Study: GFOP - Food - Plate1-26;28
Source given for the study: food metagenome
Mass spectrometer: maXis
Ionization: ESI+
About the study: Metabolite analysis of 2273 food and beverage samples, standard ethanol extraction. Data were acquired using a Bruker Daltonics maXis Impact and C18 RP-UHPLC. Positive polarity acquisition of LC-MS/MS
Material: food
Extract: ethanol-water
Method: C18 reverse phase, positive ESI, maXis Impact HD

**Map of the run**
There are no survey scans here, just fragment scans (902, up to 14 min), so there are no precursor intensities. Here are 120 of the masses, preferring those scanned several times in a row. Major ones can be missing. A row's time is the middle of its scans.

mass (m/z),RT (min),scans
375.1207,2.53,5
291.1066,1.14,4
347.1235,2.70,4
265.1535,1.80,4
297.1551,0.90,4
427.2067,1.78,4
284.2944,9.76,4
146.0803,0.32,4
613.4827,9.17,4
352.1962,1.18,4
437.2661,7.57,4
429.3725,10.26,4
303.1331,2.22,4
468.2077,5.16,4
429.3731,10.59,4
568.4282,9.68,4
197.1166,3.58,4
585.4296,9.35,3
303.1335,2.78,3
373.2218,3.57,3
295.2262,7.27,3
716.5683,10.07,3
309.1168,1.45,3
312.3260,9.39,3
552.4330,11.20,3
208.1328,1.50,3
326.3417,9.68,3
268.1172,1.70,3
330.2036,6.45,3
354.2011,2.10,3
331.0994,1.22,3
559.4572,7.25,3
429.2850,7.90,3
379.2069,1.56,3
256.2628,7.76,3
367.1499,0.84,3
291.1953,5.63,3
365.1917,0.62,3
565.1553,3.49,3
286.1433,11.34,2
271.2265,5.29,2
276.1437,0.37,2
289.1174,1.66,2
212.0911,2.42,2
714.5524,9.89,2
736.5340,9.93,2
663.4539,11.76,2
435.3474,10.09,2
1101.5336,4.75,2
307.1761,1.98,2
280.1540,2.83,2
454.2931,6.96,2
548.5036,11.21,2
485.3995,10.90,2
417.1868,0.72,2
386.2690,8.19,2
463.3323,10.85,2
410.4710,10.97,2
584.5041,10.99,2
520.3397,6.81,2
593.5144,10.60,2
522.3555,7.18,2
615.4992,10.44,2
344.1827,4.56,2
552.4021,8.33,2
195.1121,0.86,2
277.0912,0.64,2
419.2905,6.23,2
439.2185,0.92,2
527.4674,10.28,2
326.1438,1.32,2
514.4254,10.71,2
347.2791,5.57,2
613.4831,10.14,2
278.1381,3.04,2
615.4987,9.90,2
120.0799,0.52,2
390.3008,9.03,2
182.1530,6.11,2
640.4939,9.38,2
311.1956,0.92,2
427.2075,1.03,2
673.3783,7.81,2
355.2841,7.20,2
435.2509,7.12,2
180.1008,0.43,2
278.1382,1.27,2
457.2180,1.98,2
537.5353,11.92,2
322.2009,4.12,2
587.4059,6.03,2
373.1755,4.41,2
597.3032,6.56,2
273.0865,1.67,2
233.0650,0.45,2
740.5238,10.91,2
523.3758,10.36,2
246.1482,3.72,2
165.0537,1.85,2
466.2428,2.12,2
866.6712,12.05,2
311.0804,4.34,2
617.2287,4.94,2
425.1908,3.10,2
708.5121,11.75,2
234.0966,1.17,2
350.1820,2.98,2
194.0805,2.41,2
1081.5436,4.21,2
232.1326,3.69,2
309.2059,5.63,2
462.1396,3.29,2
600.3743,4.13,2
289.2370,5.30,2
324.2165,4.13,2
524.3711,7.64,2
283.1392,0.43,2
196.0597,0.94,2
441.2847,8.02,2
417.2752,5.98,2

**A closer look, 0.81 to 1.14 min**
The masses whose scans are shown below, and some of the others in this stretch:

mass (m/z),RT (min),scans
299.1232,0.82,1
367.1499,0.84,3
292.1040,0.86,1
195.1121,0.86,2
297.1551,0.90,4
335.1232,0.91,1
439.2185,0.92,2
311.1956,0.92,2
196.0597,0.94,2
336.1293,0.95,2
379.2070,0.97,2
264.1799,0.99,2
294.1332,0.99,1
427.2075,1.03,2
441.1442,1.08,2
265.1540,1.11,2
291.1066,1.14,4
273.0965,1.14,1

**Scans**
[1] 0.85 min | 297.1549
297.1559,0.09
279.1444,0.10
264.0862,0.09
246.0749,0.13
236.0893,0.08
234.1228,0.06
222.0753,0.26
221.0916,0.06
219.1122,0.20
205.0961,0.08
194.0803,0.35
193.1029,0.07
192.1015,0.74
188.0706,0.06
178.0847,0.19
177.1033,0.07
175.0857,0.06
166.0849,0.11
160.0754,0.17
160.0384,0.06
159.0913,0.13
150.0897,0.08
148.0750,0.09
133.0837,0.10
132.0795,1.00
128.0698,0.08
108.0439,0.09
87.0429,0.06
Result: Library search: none. Tentative formulas, best first: C13H21N4O4+ 0.70. The first would be C13H20N4O4 as [M+H]+. If C13H21N4O4+: assigned ions: 279.1444 C13H19N4O3+, 234.1228 C12H16N3O2+, 222.0753 C11H12NO4+, 221.0916 C11H13N2O3+, 219.1122 C12H15N2O2+, 205.0961 C11H13N2O2+, 194.0803 C10H12NO3+, 192.1015 C11H14NO2+, 178.0847 C10H12NO2+, 175.0857 C10H11N2O+, 166.0849 C9H12NO2+, 160.0754 C10H10NO+, 160.0384 C9H6NO2+, 159.0913 C10H11N2+, 150.0897 C9H12NO+, 148.0750 C9H10NO+, 132.0795 C9H10N+, 128.0698 C6H10NO2+, 108.0439 C6H6NO+, 87.0429 C4H7O2+.

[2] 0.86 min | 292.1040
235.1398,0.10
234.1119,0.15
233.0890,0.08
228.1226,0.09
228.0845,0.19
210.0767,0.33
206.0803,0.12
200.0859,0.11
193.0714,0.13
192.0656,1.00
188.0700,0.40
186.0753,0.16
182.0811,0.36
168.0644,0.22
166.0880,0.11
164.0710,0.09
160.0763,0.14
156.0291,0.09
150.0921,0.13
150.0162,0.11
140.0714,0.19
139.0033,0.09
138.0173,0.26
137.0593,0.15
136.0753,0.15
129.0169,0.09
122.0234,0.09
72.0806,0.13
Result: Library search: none. No formula scored well. Low-mass fragments fit 168.0644 C8H10NO3+, 137.0593 C8H9O2+, 136.0753 C8H10NO+, 72.0806 C4H10N+.

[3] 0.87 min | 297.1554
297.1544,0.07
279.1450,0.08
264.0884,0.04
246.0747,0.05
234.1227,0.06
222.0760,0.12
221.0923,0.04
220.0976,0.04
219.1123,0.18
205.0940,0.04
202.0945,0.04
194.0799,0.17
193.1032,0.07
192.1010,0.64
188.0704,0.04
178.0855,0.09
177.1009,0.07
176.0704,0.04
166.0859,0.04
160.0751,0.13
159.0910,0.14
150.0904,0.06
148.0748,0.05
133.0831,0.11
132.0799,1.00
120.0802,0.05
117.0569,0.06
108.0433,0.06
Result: Ion formula probably C13H21N4O4+. This ion alone may not settle the call.
Annotated peaks:
  108.0433 = C6H6NO+
  120.0802 = C8H10N+
  132.0799 = C9H10N+
  148.0748 = C9H10NO+
  150.0904 = C9H12NO+
  159.0910 = C10H11N2+
  160.0751 = C10H10NO+
  166.0859 = C9H12NO2+
  176.0704 = C10H10NO2+
  177.1009 = C10H13N2O+
  178.0855 = C10H12NO2+
  188.0704 = C11H10NO2+
  192.1010 = C11H14NO2+
  194.0799 = C10H12NO3+
  219.1123 = C12H15N2O2+
  234.1227 = C12H16N3O2+
  297.1544 = C13H21N4O4+ (precursor)

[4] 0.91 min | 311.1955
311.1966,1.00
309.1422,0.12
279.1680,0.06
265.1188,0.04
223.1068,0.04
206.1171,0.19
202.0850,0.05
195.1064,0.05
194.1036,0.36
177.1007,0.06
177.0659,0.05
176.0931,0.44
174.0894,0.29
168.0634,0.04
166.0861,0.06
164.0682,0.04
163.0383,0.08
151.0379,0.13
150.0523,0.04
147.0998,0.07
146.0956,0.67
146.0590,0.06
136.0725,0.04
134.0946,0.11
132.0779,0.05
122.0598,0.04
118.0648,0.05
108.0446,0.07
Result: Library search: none. Tentative formulas, best first: C16H27N2O4+ 0.08. Low-mass fragments fit 146.0956 C10H12N+, 122.0598 C7H8NO+, 118.0648 C8H8N+.

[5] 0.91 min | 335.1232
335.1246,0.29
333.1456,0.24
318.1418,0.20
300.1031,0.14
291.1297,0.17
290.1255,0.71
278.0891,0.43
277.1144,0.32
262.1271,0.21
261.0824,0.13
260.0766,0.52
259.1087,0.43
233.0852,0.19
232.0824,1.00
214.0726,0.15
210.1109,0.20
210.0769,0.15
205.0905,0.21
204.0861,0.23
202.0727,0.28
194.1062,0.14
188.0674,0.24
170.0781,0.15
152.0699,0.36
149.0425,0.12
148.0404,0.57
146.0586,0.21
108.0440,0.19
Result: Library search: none. No formula scored well. Low-mass fragments fit 152.0699 C8H10NO2+, 108.0440 C6H6NO+.

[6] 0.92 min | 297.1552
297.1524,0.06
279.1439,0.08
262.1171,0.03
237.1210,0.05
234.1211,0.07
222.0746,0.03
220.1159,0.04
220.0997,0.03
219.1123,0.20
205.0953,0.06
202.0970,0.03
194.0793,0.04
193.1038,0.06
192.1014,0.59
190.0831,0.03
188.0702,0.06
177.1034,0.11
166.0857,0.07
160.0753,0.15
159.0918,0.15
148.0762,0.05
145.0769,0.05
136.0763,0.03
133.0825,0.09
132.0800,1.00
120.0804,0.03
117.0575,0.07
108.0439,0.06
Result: Ion formula probably C13H21N4O4+.
Candidates for C13H20N4O4 [M+H]+, with the chance of each:
  15% COC(=O)C(CCCNC(=N)N)n1c(C=O)ccc1CO (in silico)
  85% other
Annotated peaks:
  108.0439 = C6H6NO+
  132.0800 = C9H10N+
  159.0918 = C10H11N2+
  160.0753 = C10H10NO+
  166.0857 = C9H12NO2+
  188.0702 = C11H10NO2+
  192.1014 = C11H14NO2+
  205.0953 = C11H13N2O2+
  219.1123 = C12H15N2O2+
  279.1439 = C13H19N4O3+
  297.1524 = C13H21N4O4+ (precursor)

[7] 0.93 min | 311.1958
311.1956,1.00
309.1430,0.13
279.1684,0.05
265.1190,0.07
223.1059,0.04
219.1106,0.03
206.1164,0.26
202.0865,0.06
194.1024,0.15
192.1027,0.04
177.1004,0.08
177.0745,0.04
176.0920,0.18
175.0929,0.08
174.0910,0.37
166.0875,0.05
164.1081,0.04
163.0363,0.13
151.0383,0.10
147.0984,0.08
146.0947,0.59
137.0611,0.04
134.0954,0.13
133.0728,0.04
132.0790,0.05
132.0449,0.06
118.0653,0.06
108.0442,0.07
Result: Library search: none. No formula scored well. Low-mass fragments fit 134.0954 C9H12N+, 108.0442 C6H6NO+.

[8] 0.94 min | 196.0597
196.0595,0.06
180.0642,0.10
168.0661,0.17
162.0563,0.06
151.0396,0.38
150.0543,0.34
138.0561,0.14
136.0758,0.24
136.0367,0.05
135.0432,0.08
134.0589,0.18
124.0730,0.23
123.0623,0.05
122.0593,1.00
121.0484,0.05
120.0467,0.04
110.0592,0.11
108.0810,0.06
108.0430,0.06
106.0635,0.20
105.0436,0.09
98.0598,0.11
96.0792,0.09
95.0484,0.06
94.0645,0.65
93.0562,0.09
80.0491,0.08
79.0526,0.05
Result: Ion formula probably C9H10NO4+.
Annotated peaks:
  80.0491 = C5H6N+
  94.0645 = C6H8N+
  95.0484 = C6H7O+
  98.0598 = C5H8NO+
  108.0430 = C6H6NO+
  108.0810 = C7H10N+
  110.0592 = C6H8NO+
  122.0593 = C7H8NO+
  134.0589 = C8H8NO+
  135.0432 = C8H7O2+
  150.0543 = C8H8NO2+
  196.0595 = C9H10NO4+ (precursor)

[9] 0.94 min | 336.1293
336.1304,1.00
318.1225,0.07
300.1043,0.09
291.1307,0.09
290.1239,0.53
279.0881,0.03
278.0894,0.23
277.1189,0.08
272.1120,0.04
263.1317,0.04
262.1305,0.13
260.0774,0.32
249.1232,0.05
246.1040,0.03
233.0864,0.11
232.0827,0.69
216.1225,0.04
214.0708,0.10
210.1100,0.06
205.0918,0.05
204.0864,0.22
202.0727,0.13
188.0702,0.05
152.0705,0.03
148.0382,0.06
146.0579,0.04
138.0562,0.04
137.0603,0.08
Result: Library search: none. No formula scored well. Neutral losses: C5H8O4 to 204.0864.

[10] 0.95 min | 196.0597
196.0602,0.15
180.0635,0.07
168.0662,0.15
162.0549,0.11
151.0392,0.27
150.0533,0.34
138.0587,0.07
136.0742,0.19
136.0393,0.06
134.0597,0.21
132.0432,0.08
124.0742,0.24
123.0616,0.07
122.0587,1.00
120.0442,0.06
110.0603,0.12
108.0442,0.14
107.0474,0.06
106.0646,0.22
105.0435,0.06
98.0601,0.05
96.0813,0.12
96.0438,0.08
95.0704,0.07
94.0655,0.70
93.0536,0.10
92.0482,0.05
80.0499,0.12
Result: Ion formula probably C9H10NO4+.
Annotated peaks:
  80.0499 = C5H6N+
  92.0482 = C6H6N+
  94.0655 = C6H8N+
  96.0438 = C5H6NO+
  98.0601 = C5H8NO+
  106.0646 = C7H8N+
  108.0442 = C6H6NO+
  110.0603 = C6H8NO+
  120.0442 = C7H6NO+
  122.0587 = C7H8NO+
  124.0742 = C7H10NO+
  132.0432 = C8H6NO+
  134.0597 = C8H8NO+
  136.0393 = C7H6NO2+
  150.0533 = C8H8NO2+
  196.0602 = C9H10NO4+ (precursor)

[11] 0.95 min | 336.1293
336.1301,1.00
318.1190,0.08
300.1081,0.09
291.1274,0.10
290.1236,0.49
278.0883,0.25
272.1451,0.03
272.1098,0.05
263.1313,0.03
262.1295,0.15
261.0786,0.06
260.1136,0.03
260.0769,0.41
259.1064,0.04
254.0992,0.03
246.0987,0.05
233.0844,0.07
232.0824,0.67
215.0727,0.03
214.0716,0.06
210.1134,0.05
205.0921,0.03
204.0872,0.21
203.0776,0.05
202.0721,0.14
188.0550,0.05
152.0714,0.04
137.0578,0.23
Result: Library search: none. No formula scored well. Neutral losses: CH2O2 to 290.1236, C5H8O4 to 204.0872.

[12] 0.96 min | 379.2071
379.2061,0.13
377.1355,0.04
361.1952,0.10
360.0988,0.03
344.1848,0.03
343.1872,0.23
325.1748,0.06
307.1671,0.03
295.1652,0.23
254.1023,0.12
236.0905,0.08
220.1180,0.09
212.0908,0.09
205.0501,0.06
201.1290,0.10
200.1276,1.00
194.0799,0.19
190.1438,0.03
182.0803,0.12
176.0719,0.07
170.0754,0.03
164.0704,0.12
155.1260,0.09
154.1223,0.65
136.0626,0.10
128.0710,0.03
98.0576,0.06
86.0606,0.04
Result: Ion C16H31N2O8+, likely [M+H]+ of C16H30N2O8; structure open.
Candidates for C16H30N2O8 [M+H]+, with the chance of each:
  7% CC(C)CC(NC(=O)CCCNCC1(O)OC(CO)C(O)C1O)C(=O)O (in silico)
  4% CCC(C)C(NC(=O)CCCNCC1(O)OC(CO)C(O)C1O)C(=O)O (in silico)
  89% other
Annotated peaks:
  154.1223 = C9H16NO+
  164.0704 = C9H10NO2+
  182.0803 = C9H12NO3+
  194.0799 = C10H12NO3+
  200.1276 = C10H18NO3+
  325.1748 = C16H25N2O5+
  361.1952 = C16H29N2O7+
  379.2061 = C16H31N2O8+ (precursor)

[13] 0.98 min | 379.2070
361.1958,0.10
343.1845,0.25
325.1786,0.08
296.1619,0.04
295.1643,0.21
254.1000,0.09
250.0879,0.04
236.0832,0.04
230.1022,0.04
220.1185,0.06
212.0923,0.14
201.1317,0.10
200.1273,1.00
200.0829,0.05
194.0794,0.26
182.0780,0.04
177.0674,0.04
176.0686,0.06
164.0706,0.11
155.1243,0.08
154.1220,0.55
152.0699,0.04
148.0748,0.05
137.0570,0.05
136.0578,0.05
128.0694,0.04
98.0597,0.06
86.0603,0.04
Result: Ion C16H31N2O8+, likely [M+H]+ of C16H30N2O8; structure open.
Candidates for C16H30N2O8 [M+H]+, with the chance of each:
  7% CC(C)CC(NC(=O)CCCNCC1(O)OC(CO)C(O)C1O)C(=O)O (in silico)
  4% CCC(C)C(NC(=O)CCCNCC1(O)OC(CO)C(O)C1O)C(=O)O (in silico)
  89% other
Annotated peaks:
  98.0597 = C5H8NO+
  128.0694 = C6H10NO2+
  148.0748 = C9H10NO+
  154.1220 = C9H16NO+
  164.0706 = C9H10NO2+
  194.0794 = C10H12NO3+
  200.1273 = C10H18NO3+
  295.1643 = C15H23N2O4+
  343.1845 = C16H27N2O6+
  361.1958 = C16H29N2O7+

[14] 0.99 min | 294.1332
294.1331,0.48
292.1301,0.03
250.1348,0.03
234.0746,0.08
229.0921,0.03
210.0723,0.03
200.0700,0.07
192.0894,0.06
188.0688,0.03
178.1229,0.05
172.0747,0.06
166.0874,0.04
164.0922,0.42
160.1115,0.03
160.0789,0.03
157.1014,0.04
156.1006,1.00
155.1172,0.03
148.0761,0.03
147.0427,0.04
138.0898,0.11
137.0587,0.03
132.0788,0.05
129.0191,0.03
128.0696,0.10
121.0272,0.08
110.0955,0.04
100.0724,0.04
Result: Ion C15H20NO5+, likely [M+H]+ of C15H19NO5; structure open.
Annotated peaks:
  121.0272 = C7H5O2+
  128.0696 = C6H10NO2+
  138.0898 = C8H12NO+
  147.0427 = C9H7O2+
  156.1006 = C8H14NO2+
  172.0747 = C11H10NO+
  200.0700 = C12H10NO2+
  234.0746 = C12H12NO4+

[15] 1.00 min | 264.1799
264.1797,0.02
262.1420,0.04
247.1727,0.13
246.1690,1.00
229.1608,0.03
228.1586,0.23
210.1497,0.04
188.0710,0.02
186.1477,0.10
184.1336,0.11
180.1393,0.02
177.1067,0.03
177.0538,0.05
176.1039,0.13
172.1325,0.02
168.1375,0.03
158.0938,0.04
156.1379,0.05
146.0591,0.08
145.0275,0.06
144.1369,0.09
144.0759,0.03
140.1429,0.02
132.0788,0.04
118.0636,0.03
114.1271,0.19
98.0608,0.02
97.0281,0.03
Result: Ion C12H26NO5+, likely [M+H]+ of C12H25NO5; structure open. Likely class: Organooxygen compounds.
Candidates for C12H25NO5 [M+H]+, with the chance of each:
  21% CCCCCCNC(C=O)C(O)C(O)C(O)CO
  4% 1-hexyl-6-(hydroxymethyl)piperidine-2,3,4,5-tetrol, CCCCCCN1C(O)C(O)C(O)C(O)C1CO
  75% other
Annotated peaks:
  114.1271 = C7H16N+
  144.1369 = C8H18NO+
  156.1379 = C9H18NO+
  186.1477 = C10H20NO2+
  228.1586 = C12H22NO3+
  246.1690 = C12H24NO4+
  264.1797 = C12H26NO5+ (precursor)

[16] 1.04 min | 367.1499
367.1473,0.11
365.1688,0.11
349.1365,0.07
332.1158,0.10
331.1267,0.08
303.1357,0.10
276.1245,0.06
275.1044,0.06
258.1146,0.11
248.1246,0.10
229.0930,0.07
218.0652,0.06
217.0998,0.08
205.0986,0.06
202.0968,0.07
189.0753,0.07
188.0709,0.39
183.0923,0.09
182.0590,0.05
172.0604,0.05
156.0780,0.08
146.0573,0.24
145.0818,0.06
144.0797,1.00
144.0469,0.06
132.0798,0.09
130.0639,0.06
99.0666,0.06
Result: [M+H]+ of C17H22N2O7; best candidate, uncertain: 1-beta-D-Glucopyranosyl-L-tryptophan, NC(Cc1cn(C2OC(CO)C(O)C(O)C2O)c2ccccc12)C(=O)O. Likely class: Nucleoside and nucleotide analogues.
Candidates for C17H22N2O7 [M+H]+, with the chance of each:
  65% 1-beta-D-Glucopyranosyl-L-tryptophan, NC(Cc1cn(C2OC(CO)C(O)C(O)C2O)c2ccccc12)C(=O)O
  9% Tryptophan 2-C-mannoside, NC(Cc1c(C2OC(CO)C(O)C(O)C2O)[nH]c2ccccc12)C(=O)O
  26% other
Annotated peaks:
  130.0639 = C9H8N+
  132.0798 = C9H10N+
  144.0797 = C10H10N+
  172.0604 = C7H10NO4+
  182.0590 = C12H8NO+
  218.0652 = C8H12NO6+
  331.1267 = C17H19N2O5+
  349.1365 = C17H21N2O6+
  367.1473 = C17H23N2O7+ (precursor)

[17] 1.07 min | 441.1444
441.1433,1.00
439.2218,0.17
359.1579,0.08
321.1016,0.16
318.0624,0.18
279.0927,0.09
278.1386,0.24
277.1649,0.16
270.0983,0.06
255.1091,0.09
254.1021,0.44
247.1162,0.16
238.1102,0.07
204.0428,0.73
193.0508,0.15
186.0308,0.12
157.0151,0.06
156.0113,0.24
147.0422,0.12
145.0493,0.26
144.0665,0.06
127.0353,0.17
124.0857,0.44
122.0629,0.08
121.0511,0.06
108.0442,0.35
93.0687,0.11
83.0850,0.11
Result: Ion C18H25N4O7S+, likely [M+H]+ of C18H24N4O7S; structure open.
Candidates for C18H24N4O7S [M+H]+, with the chance of each:
  39% Cc1cc(C)nc(NS(=O)(=O)c2ccc(NC3OC(CO)C(O)C(O)C3O)cc2)n1
  61% other
Annotated peaks:
  83.0850 = C6H11+
  93.0687 = C7H9+
  108.0442 = C6H6NO+
  121.0511 = C5H5N4+
  122.0629 = C4H12NOS+
  124.0857 = C6H10N3+
  147.0422 = C7H5N3O+•
  156.0113 = C6H6NO2S+
  186.0308 = C11H6O3+•
  238.1102 = C9H20NO4S+
  247.1162 = C11H19O6+
  255.1091 = C12H17NO5+•
  277.1649 = C14H21N4O2+
  318.0624 = C12H16NO7S+
  321.1016 = C16H19NO4S+•
  441.1433 = C18H25N4O7S+ (precursor)

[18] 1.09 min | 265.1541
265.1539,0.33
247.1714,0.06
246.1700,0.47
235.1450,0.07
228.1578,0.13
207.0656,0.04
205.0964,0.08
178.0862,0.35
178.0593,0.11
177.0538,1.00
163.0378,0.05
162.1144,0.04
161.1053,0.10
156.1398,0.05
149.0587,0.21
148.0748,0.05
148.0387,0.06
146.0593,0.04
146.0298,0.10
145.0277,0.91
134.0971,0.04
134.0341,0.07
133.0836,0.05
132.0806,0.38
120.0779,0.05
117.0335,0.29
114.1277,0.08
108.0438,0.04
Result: Likely Feruloylputrescine, COc1cc(C=CC(=O)NCCCCN)ccc1O (C14H20N2O3, [M+H]+). Likely class: Cinnamic acids and derivatives.
Candidates for C14H20N2O3 [M+H]+, with the chance of each:
  80% Feruloylputrescine, COc1cc(C=CC(=O)NCCCCN)ccc1O
  20% other
Annotated peaks:
  108.0438 = C6H6NO+
  114.1277 = C7H16N+
  117.0335 = C8H5O+
  132.0806 = C9H10N+
  145.0277 = C9H5O2+
  146.0593 = C9H8NO+
  148.0387 = C8H6NO2+
  148.0748 = C9H10NO+
  149.0587 = C9H9O2+ (piece *C=Cc1ccc(O)c(OC)c1)
  163.0378 = C9H7O3+ caffeoyl acylium
  177.0538 = C10H9O3+ feruloyl acylium
  178.0862 = C10H12NO2+
  205.0964 = C11H13N2O2+
  265.1539 = C14H21N2O3+ (precursor)

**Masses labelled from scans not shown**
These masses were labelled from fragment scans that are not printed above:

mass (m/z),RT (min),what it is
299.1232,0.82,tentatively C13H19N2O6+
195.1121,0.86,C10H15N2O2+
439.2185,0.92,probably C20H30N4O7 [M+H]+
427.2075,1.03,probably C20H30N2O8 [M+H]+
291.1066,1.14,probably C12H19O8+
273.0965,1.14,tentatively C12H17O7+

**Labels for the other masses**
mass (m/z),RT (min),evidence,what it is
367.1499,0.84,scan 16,"tentatively 1-beta-D-Glucopyranosyl-L-tryptophan, C17H22N2O7 [M+H]+"
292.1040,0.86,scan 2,unknown
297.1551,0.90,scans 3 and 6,tentatively C13H21N4O4+
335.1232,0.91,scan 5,unknown
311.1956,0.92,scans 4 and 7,unknown
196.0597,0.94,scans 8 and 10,tentatively C9H10NO4+
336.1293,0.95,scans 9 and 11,unknown
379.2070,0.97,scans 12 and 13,probably C16H30N2O8 [M+H]+
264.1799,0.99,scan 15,probably C12H25NO5 [M+H]+
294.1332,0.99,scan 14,probably C15H19NO5 [M+H]+
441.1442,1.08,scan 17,probably C18H24N4O7S [M+H]+
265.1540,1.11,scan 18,"likely Feruloylputrescine, C14H20N2O3 [M+H]+"